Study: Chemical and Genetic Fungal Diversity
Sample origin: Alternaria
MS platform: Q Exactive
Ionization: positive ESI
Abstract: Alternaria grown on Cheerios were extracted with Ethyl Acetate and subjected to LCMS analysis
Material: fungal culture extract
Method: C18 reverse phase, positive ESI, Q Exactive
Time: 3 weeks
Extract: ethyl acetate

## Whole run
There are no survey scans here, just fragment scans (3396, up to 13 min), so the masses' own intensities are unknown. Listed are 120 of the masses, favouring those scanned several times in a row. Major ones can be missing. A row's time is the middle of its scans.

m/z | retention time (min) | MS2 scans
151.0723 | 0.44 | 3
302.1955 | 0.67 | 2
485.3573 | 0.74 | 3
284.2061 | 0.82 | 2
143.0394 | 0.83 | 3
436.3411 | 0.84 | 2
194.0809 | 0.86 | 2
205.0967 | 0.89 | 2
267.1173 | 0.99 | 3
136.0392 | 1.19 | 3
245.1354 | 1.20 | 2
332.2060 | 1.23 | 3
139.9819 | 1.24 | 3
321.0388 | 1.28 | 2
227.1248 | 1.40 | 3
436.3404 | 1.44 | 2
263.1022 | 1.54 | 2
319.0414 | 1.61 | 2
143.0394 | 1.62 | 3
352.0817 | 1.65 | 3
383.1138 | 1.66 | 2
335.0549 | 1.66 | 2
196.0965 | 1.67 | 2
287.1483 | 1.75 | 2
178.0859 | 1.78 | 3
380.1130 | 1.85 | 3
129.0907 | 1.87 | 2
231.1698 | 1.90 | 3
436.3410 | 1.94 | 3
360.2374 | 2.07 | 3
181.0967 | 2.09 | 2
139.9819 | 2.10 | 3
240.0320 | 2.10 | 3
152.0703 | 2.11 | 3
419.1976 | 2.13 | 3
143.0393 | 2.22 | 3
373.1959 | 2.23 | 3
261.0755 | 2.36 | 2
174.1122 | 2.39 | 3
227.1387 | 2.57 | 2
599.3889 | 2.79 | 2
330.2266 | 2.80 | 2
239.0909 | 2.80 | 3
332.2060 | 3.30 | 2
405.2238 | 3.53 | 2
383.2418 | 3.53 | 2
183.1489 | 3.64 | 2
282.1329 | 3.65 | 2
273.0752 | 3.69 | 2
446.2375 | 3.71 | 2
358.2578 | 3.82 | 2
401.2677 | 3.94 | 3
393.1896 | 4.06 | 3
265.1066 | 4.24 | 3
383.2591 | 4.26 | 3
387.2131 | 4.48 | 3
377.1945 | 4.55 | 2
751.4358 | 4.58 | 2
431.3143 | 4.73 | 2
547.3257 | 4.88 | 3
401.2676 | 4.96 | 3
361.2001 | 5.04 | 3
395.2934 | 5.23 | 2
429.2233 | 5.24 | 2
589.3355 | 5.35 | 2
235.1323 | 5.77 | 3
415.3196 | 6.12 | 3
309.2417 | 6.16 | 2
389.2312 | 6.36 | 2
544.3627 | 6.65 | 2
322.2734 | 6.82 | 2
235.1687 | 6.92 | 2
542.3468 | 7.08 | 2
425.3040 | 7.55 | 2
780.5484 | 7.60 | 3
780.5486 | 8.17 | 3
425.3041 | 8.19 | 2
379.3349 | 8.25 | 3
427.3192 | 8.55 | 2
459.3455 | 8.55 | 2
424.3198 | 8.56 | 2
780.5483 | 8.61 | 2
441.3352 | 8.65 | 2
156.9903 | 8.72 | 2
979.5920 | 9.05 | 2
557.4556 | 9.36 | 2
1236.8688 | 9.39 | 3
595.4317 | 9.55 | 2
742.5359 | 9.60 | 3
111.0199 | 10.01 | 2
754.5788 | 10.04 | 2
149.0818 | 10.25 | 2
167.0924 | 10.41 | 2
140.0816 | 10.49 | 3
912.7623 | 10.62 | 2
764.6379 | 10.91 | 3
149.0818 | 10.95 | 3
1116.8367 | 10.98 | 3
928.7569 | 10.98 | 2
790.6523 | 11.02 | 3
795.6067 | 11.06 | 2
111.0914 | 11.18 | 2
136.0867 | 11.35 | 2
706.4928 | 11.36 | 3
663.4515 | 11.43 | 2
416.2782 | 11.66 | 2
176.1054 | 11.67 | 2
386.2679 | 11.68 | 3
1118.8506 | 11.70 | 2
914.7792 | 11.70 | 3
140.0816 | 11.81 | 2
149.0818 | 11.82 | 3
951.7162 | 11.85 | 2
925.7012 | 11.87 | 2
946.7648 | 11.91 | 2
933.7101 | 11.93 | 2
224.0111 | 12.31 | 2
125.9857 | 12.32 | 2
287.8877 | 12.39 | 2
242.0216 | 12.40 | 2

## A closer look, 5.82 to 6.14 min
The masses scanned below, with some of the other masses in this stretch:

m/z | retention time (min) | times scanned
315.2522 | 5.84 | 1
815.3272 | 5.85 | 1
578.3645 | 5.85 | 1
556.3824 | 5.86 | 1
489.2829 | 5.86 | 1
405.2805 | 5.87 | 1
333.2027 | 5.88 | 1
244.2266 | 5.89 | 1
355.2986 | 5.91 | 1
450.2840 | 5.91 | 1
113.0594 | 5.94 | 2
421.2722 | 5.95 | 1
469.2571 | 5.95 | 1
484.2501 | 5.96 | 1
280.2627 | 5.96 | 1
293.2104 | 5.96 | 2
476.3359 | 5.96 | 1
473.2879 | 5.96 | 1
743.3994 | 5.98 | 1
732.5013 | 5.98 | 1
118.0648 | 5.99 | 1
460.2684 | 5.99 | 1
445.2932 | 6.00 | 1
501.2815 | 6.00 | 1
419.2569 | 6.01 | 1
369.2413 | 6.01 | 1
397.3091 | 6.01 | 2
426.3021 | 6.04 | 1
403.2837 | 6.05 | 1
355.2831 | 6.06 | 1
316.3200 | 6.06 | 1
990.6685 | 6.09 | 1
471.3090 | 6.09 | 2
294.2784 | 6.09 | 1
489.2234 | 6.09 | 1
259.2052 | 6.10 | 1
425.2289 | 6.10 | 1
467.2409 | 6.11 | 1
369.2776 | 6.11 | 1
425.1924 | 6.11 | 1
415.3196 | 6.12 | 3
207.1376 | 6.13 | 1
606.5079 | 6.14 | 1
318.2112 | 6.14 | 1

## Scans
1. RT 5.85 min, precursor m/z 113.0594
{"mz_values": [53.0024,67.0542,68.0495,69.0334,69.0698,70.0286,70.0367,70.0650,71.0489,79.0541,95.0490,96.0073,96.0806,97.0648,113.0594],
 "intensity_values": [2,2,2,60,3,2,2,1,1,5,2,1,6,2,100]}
[M+H-H2O]+ of C6H10O3; best candidate, uncertain: (Hydroxyethyl)methacrylate, C=C(C)C(=O)OCCO.
Ranked candidates for C6H10O3 [M+H-H2O]+:
- (Hydroxyethyl)methacrylate, C=C(C)C(=O)OCCO (67%)
- something else (33%)
Annotated peaks:
- 67.0542 = C5H7+ (loss of CH2O2)
- 69.0334 = C4H5O+ (loss of C2H4O)
- 69.0698 = C5H9+ (loss of CO2)
- 113.0594 = C6H9O2+ precursor

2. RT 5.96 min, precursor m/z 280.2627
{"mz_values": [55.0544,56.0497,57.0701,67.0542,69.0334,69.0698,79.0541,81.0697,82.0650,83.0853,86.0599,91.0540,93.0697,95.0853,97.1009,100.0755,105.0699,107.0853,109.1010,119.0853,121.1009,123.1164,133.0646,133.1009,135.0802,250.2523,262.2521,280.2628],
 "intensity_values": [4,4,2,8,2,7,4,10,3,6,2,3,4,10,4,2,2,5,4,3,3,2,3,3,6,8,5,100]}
Composition C18H34NO+; not identified further.
Annotated peaks:
- 55.0544 = C4H7+
- 56.0497 = C3H6N+
- 57.0701 = C4H9+
- 67.0542 = C5H7+
- 69.0334 = C4H5O+
- 69.0698 = C5H9+
- 79.0541 = C6H7+
- 81.0697 = C6H9+ (loss of C12H25NO)
- 82.0650 = C5H8N+ (loss of C13H26O)
- 83.0853 = C6H11+ (loss of C12H23NO)
- 86.0599 = C4H8NO+ (loss of C14H26)
- 91.0540 = C7H7+
- 93.0697 = C7H9+ (loss of C11H25NO)
- 95.0853 = C7H11+ (loss of C11H23NO)
- 97.1009 = C7H13+ (loss of C11H21NO)
- 100.0755 = C5H10NO+ (loss of C13H24)
- 105.0699 = C8H9+
- 107.0853 = C8H11+ (loss of C10H23NO)
- 109.1010 = C8H13+ (loss of C10H21NO)
- 119.0853 = C9H11+
- 123.1164 = C9H15+ (loss of C9H19NO)
- 135.0802 = C9H11O+
- 250.2523 = C17H32N+ (loss of CH2O)
- 262.2521 = C18H32N+ (loss of H2O)
- 280.2628 = C18H34NO+ precursor

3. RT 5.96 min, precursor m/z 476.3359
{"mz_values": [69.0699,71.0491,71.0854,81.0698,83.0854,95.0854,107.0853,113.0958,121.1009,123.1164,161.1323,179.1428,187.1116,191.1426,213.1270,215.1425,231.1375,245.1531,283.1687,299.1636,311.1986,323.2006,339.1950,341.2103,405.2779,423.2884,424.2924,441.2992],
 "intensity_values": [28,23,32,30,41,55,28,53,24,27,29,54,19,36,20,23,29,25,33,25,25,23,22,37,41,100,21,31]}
Ion formula probably C28H46NO5+.
Annotated peaks:
- 69.0699 = C5H9+
- 71.0491 = C4H7O+
- 71.0854 = C5H11+
- 81.0698 = C6H9+
- 83.0854 = C6H11+
- 95.0854 = C7H11+
- 107.0853 = C8H11+
- 113.0958 = C7H13O+
- 123.1164 = C9H15+
- 161.1323 = C12H17+
- 179.1428 = C12H19O+
- 187.1116 = C13H15O+
- 191.1426 = C13H19O+
- 213.1270 = C15H17O+
- 215.1425 = C15H19O+
- 231.1375 = C15H19O2+
- 245.1531 = C16H21O2+
- 405.2779 = C28H37O2+
- 423.2884 = C28H39O3+ (loss of 2 H2O + NH3)
- 441.2992 = C28H41O4+ (loss of H2O + NH3)

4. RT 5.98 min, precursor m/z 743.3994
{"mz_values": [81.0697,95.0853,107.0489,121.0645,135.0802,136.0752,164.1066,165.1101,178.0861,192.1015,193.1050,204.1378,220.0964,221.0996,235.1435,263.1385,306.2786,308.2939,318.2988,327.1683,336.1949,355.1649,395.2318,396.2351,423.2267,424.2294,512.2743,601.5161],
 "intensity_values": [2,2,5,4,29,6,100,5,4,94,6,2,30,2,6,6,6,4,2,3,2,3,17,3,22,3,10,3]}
Ion formula probably C42H55N4O8+.
Annotated peaks:
- 107.0489 = C7H7O+
- 121.0645 = C8H9O+
- 135.0802 = C9H11O+
- 136.0752 = C8H10NO+
- 164.1066 = C10H14NO+
- 192.1015 = C11H14NO2+
- 220.0964 = C12H14NO3+
- 235.1435 = C13H19N2O2+
- 263.1385 = C14H19N2O3+
- 306.2786 = C20H36NO+
- 308.2939 = C20H38NO+
- 395.2318 = C24H31N2O3+
- 423.2267 = C25H31N2O4+
- 512.2743 = C28H38N3O6+

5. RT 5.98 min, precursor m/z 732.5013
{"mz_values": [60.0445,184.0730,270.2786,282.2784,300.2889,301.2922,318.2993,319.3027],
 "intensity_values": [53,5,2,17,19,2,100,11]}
Fragments with one fitting formula: 60.0445 C2H6NO+. Candidate ion formulas, none certain: C42H70NO9+ 0.34. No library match.

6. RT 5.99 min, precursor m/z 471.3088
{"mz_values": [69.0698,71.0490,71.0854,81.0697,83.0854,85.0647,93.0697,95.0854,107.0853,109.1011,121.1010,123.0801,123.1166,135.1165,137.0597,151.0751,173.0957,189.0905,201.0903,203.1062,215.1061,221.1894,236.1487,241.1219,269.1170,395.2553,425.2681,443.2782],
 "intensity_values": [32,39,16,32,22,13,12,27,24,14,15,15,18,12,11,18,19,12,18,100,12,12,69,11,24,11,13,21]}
Composition C29H43O5+; not identified further.
Annotated peaks:
- 69.0698 = C5H9+
- 71.0490 = C4H7O+
- 71.0854 = C5H11+
- 81.0697 = C6H9+
- 83.0854 = C6H11+
- 85.0647 = C5H9O+
- 93.0697 = C7H9+
- 95.0854 = C7H11+
- 107.0853 = C8H11+
- 109.1011 = C8H13+
- 123.0801 = C8H11O+
- 123.1166 = C9H15+
- 135.1165 = C10H15+
- 137.0597 = C8H9O2+
- 151.0751 = C9H11O2+
- 173.0957 = C12H13O+
- 189.0905 = C12H13O2+
- 201.0903 = C13H13O2+
- 203.1062 = C13H15O2+
- 215.1061 = C14H15O2+
- 221.1894 = C15H25O+
- 241.1219 = C16H17O2+
- 269.1170 = C17H17O3+
- 425.2681 = C27H37O4+ (loss of C2H6O)
- 443.2782 = C27H39O5+ (loss of C2H4)

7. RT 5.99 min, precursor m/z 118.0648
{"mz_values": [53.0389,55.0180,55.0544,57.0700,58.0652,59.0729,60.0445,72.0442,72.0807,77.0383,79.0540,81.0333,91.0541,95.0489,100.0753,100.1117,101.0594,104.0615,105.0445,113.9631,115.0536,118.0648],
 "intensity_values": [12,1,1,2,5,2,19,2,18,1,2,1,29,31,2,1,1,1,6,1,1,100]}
Ion formula probably C8H8N+.

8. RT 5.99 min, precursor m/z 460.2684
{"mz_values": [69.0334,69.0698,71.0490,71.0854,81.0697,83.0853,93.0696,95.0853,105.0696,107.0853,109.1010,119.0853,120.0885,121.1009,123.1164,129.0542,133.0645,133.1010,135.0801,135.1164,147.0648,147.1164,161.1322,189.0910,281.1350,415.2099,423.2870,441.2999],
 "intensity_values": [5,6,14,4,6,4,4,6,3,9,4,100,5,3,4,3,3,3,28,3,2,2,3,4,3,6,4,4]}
Ion formula probably C26H38NO6+. This scan alone may not settle the call.
Annotated peaks:
- 69.0334 = C4H5O+
- 69.0698 = C5H9+
- 71.0490 = C4H7O+
- 81.0697 = C6H9+
- 93.0696 = C7H9+
- 95.0853 = C7H11+
- 107.0853 = C8H11+
- 119.0853 = C9H11+
- 123.1164 = C9H15+
- 135.0801 = C9H11O+
- 415.2099 = C24H31O6+ (loss of C2H7N)

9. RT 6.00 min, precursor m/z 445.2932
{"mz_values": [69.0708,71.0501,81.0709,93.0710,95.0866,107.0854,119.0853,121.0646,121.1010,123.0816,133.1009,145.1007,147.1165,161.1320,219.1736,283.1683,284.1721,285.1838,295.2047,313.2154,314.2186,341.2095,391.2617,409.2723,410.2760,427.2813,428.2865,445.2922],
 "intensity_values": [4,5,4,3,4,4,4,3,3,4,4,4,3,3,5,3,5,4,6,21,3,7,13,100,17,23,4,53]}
Likely formula C27H40O5 ([M+H]+, ion C27H41O5+).
Annotated peaks:
- 119.0853 = C9H11+
- 219.1736 = C15H23O+
- 295.2047 = C21H27O+ (loss of C6H14O4)
- 313.2154 = C21H29O2+ (loss of C6H12O3)
- 341.2095 = C22H29O3+ (loss of C5H12O2)
- 391.2617 = C27H35O2+ (loss of 3 H2O)
- 409.2723 = C27H37O3+ (loss of 2 H2O)
- 445.2922 = C27H41O5+ precursor

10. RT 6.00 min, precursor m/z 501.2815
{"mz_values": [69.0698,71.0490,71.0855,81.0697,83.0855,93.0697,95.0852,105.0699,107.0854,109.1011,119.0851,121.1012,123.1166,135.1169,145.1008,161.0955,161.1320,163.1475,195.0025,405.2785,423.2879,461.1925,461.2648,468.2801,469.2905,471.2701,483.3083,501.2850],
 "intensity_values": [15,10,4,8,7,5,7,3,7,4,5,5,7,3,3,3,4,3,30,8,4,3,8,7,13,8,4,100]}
Mass differences fit CH2O to 471.2701. Fragments with one fitting formula: 163.1475 C12H19+, 161.1320 C12H17+, 145.1008 C11H13+, 135.1169 C10H15+, 123.1166 C9H15+, 119.0851 C9H11+, 109.1011 C8H13+, 107.0854 C8H11+, 105.0699 C8H9+, 95.0852 C7H11+, 93.0697 C7H9+, 83.0855 C6H11+, 81.0697 C6H9+, 71.0855 C5H11+, 71.0490 C4H7O+, 69.0698 C5H9+. Formula: undetermined. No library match.

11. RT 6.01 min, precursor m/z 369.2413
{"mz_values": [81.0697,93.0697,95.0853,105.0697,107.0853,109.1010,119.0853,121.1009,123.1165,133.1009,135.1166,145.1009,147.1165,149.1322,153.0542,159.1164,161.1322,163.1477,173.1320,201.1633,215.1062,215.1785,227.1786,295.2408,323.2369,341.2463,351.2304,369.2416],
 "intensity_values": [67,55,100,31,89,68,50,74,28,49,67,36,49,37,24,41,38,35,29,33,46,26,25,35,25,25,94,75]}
Level 3: related to the [M+H-H2O]+ ion of terpestacin, CC1=CCC2(C)C(=O)C(O)=C(C(C)CO)C2CC=C(C)C(O)CCC(C)=CCC1, with -CH4 (-16.0313 Da). That gives C24H33O3+. The formula is firmer than the structure.
Annotated peaks:
- 81.0697 = C6H9+
- 93.0697 = C7H9+
- 95.0853 = C7H11+
- 105.0697 = C8H9+
- 107.0853 = C8H11+
- 109.1010 = C8H13+
- 119.0853 = C9H11+
- 123.1165 = C9H15+
- 135.1166 = C10H15+
- 145.1009 = C11H13+
- 147.1165 = C11H15+
- 149.1322 = C11H17+
- 159.1164 = C12H15+
- 161.1322 = C12H17+
- 163.1477 = C12H19+
- 173.1320 = C13H17+ (loss of C11H16O3)
- 201.1633 = C15H21+ (loss of C9H12O3)
- 215.1062 = C14H15O2+ (loss of C10H18O)
- 215.1785 = C16H23+ (loss of C8H10O3)
- 351.2304 = C24H31O2+ (loss of H2O)
- 369.2416 = C24H33O3+ precursor

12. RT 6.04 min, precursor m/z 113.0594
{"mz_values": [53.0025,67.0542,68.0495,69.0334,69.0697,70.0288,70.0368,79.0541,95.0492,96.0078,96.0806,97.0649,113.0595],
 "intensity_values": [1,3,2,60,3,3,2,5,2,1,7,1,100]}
[M+H-H2O]+ of C6H10O3; best candidate, uncertain: (Hydroxyethyl)methacrylate, C=C(C)C(=O)OCCO.
Ranked candidates for C6H10O3 [M+H-H2O]+:
- (Hydroxyethyl)methacrylate, C=C(C)C(=O)OCCO (67%)
- something else (33%)
Annotated peaks:
- 67.0542 = C5H7+ (loss of CH2O2)
- 69.0334 = C4H5O+ (loss of C2H4O)
- 69.0697 = C5H9+ (loss of CO2)
- 113.0595 = C6H9O2+ precursor

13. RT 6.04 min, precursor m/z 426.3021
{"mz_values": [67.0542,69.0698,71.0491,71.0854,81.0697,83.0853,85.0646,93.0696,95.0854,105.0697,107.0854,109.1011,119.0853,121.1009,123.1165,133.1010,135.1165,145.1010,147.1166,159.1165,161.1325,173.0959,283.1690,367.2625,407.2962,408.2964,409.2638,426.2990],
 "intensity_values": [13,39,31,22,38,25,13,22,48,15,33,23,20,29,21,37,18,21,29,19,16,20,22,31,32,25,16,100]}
Fragments with one fitting formula: 161.1325 C12H17+, 159.1165 C12H15+, 147.1166 C11H15+, 145.1010 C11H13+, 135.1165 C10H15+, 123.1165 C9H15+, 119.0853 C9H11+, 109.1011 C8H13+, 107.0854 C8H11+, 105.0697 C8H9+, 95.0854 C7H11+, 93.0696 C7H9+, 85.0646 C5H9O+, 83.0853 C6H11+, 81.0697 C6H9+, 71.0854 C5H11+, 71.0491 C4H7O+, 69.0698 C5H9+, 67.0542 C5H7+. Candidate ion formulas, none certain: C24H44NO3S+ 0.45. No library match.

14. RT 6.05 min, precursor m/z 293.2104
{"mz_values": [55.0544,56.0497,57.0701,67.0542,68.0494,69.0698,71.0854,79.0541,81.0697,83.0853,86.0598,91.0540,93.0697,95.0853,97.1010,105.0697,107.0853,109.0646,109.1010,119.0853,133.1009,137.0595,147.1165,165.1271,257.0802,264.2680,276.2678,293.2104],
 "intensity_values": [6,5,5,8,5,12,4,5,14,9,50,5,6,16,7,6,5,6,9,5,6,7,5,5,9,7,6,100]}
Composition C18H29O3+; not identified further.
Annotated peaks:
- 55.0544 = C4H7+
- 57.0701 = C4H9+
- 67.0542 = C5H7+
- 69.0698 = C5H9+
- 71.0854 = C5H11+
- 79.0541 = C6H7+
- 81.0697 = C6H9+
- 83.0853 = C6H11+
- 91.0540 = C7H7+
- 93.0697 = C7H9+
- 95.0853 = C7H11+ (loss of C11H18O3)
- 97.1010 = C7H13+ (loss of C11H16O3)
- 105.0697 = C8H9+ (loss of C10H20O3)
- 107.0853 = C8H11+ (loss of C10H18O3)
- 109.0646 = C7H9O+ (loss of C11H20O2)
- 109.1010 = C8H13+ (loss of C10H16O3)
- 119.0853 = C9H11+ (loss of C9H18O3)
- 137.0595 = C8H9O2+ (loss of C10H20O)
- 147.1165 = C11H15+ (loss of C7H14O3)
- 165.1271 = C11H17O+ (loss of C7H12O2)
- 293.2104 = C18H29O3+ precursor

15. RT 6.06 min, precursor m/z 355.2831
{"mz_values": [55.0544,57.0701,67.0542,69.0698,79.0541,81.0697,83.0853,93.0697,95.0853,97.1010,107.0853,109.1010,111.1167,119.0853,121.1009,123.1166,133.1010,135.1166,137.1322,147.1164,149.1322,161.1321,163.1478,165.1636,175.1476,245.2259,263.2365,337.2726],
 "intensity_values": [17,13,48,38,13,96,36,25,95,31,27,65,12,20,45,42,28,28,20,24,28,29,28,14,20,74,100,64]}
Composition C21H39O4+; not identified further.
Annotated peaks:
- 55.0544 = C4H7+
- 57.0701 = C4H9+
- 67.0542 = C5H7+
- 69.0698 = C5H9+
- 79.0541 = C6H7+
- 81.0697 = C6H9+
- 83.0853 = C6H11+
- 93.0697 = C7H9+
- 95.0853 = C7H11+
- 97.1010 = C7H13+
- 107.0853 = C8H11+
- 109.1010 = C8H13+
- 111.1167 = C8H15+
- 119.0853 = C9H11+
- 123.1166 = C9H15+
- 135.1166 = C10H15+
- 137.1322 = C10H17+
- 147.1164 = C11H15+
- 149.1322 = C11H17+
- 161.1321 = C12H17+
- 163.1478 = C12H19+ (loss of C9H20O4)
- 165.1636 = C12H21+ (loss of C9H18O4)
- 175.1476 = C13H19+
- 245.2259 = C18H29+
- 263.2365 = C18H31O+ (loss of C3H8O3)
- 337.2726 = C21H37O3+ (loss of H2O)

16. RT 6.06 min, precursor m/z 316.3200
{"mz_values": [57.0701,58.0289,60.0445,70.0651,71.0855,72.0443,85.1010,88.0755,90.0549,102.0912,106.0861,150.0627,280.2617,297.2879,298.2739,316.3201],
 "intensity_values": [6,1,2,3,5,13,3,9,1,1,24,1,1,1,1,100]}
Composition C19H42NO2+; not identified further.
Annotated peaks:
- 57.0701 = C4H9+
- 71.0855 = C5H11+
- 85.1010 = C6H13+
- 316.3201 = C19H42NO2+ precursor

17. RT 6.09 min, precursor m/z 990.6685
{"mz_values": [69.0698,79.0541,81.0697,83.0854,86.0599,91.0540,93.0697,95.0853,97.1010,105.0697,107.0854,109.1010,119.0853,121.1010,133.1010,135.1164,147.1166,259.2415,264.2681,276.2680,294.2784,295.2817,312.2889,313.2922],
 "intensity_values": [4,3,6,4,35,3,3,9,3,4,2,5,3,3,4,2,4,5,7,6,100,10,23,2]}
Fragments with one fitting formula: 109.1010 C8H13+, 95.0853 C7H11+, 86.0599 C4H8NO+, 81.0697 C6H9+. Formula: undetermined. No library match.

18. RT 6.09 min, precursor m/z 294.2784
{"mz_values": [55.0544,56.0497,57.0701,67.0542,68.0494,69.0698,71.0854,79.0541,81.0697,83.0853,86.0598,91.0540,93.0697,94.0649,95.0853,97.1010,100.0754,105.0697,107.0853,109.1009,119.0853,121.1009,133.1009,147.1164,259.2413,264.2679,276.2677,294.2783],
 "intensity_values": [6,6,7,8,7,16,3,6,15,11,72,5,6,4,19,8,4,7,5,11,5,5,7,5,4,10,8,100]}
Composition C19H36NO+; not identified further.
Annotated peaks:
- 55.0544 = C4H7+
- 56.0497 = C3H6N+
- 57.0701 = C4H9+
- 67.0542 = C5H7+
- 68.0494 = C4H6N+
- 69.0698 = C5H9+
- 71.0854 = C5H11+
- 79.0541 = C6H7+
- 81.0697 = C6H9+
- 83.0853 = C6H11+
- 86.0598 = C4H8NO+
- 91.0540 = C7H7+
- 93.0697 = C7H9+
- 94.0649 = C6H8N+
- 95.0853 = C7H11+ (loss of C12H25NO)
- 97.1010 = C7H13+ (loss of C12H23NO)
- 100.0754 = C5H10NO+ (loss of C14H26)
- 105.0697 = C8H9+
- 107.0853 = C8H11+ (loss of C11H25NO)
- 109.1009 = C8H13+ (loss of C11H23NO)
- 119.0853 = C9H11+
- 147.1164 = C11H15+
- 259.2413 = C19H31+ (loss of H2O + NH3)
- 264.2679 = C18H34N+ (loss of CH2O)
- 276.2677 = C19H34N+ (loss of H2O)
- 294.2783 = C19H36NO+ precursor

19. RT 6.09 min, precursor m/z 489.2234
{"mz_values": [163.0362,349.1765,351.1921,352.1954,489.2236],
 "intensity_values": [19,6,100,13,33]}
Likely formula C28H34O6 ([M+Na]+, ion C28H34NaO6+).
Annotated peaks:
- 163.0362 = C7H8NaO3+
- 349.1765 = C21H26NaO3+ (loss of C7H8O3)
- 351.1921 = C21H28NaO3+ (loss of C7H6O3)
- 489.2236 = C28H34NaO6+ precursor

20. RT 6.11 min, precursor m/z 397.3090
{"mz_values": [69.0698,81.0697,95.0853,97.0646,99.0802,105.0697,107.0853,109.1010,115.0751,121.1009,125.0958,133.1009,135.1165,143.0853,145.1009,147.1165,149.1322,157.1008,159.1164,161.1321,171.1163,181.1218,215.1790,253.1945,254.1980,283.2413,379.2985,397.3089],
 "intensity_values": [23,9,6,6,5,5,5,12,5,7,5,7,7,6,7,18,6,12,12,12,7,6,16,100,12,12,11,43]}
Composition C27H41O2+; not identified further.
Annotated peaks:
- 69.0698 = C5H9+
- 81.0697 = C6H9+
- 95.0853 = C7H11+
- 97.0646 = C6H9O+
- 99.0802 = C6H11O+
- 105.0697 = C8H9+
- 107.0853 = C8H11+
- 109.1010 = C8H13+
- 115.0751 = C6H11O2+
- 125.0958 = C8H13O+
- 135.1165 = C10H15+
- 143.0853 = C11H11+
- 145.1009 = C11H13+
- 147.1165 = C11H15+
- 149.1322 = C11H17+
- 157.1008 = C12H13+
- 159.1164 = C12H15+
- 161.1321 = C12H17+
- 171.1163 = C13H15+
- 181.1218 = C11H17O2+
- 215.1790 = C16H23+ (loss of C11H18O2)
- 253.1945 = C19H25+ (loss of C8H16O2)
- 283.2413 = C21H31+ (loss of C6H10O2)
- 379.2985 = C27H39O+ (loss of H2O)
- 397.3089 = C27H41O2+ precursor

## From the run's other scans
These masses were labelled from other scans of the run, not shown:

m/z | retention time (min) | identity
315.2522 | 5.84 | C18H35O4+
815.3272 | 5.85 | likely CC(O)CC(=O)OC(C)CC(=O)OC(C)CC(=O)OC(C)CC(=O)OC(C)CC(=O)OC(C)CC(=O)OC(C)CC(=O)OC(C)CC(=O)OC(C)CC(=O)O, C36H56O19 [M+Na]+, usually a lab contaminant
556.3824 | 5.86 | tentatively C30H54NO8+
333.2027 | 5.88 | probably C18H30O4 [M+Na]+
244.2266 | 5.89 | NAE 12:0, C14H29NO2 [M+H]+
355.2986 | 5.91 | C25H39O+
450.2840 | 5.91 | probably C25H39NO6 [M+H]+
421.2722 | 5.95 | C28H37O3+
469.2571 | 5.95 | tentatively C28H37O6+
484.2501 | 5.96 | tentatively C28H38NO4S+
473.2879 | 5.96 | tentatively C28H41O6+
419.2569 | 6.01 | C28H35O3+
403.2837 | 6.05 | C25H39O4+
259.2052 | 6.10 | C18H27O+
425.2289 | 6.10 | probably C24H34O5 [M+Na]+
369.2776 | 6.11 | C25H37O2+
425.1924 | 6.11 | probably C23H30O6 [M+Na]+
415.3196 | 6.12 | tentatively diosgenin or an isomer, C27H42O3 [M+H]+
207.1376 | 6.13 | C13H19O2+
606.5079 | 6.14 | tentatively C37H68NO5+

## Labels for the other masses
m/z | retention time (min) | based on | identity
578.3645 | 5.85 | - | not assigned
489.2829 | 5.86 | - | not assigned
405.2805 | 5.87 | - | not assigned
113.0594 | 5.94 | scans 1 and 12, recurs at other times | tentatively (Hydroxyethyl)methacrylate, C6H10O3 [M+H-H2O]+, usually a lab contaminant (perhaps background, or a peak's tail)
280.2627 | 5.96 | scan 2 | C18H34NO+
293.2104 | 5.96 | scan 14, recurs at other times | C18H29O3+ (perhaps background, or a peak's tail)
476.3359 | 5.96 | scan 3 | tentatively C28H46NO5+
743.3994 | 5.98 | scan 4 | tentatively C42H55N4O8+
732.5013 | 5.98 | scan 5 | not assigned
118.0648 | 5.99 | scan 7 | tentatively C8H8N+
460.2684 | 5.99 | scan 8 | tentatively C26H38NO6+
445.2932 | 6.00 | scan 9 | probably C27H40O5 [M+H]+
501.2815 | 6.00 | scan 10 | not assigned
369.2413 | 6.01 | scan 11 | C24H33O3+
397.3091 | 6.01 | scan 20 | C27H41O2+
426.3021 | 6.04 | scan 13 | not assigned
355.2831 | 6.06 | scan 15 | C21H39O4+
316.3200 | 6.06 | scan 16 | C19H42NO2+
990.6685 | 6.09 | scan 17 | not assigned
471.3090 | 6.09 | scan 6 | C29H43O5+
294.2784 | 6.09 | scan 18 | C19H36NO+
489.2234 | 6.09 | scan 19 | probably C28H34O6 [M+Na]+
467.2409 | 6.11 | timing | probably [M+H]+ of the molecule that gives 489.2234 (C28H34O6)
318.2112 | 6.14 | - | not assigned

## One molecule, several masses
- At 6.09 min, 2 masses probably come from one molecule, C28H34O6: 489.2234 [M+Na]+ and 467.2409 [M+H]+.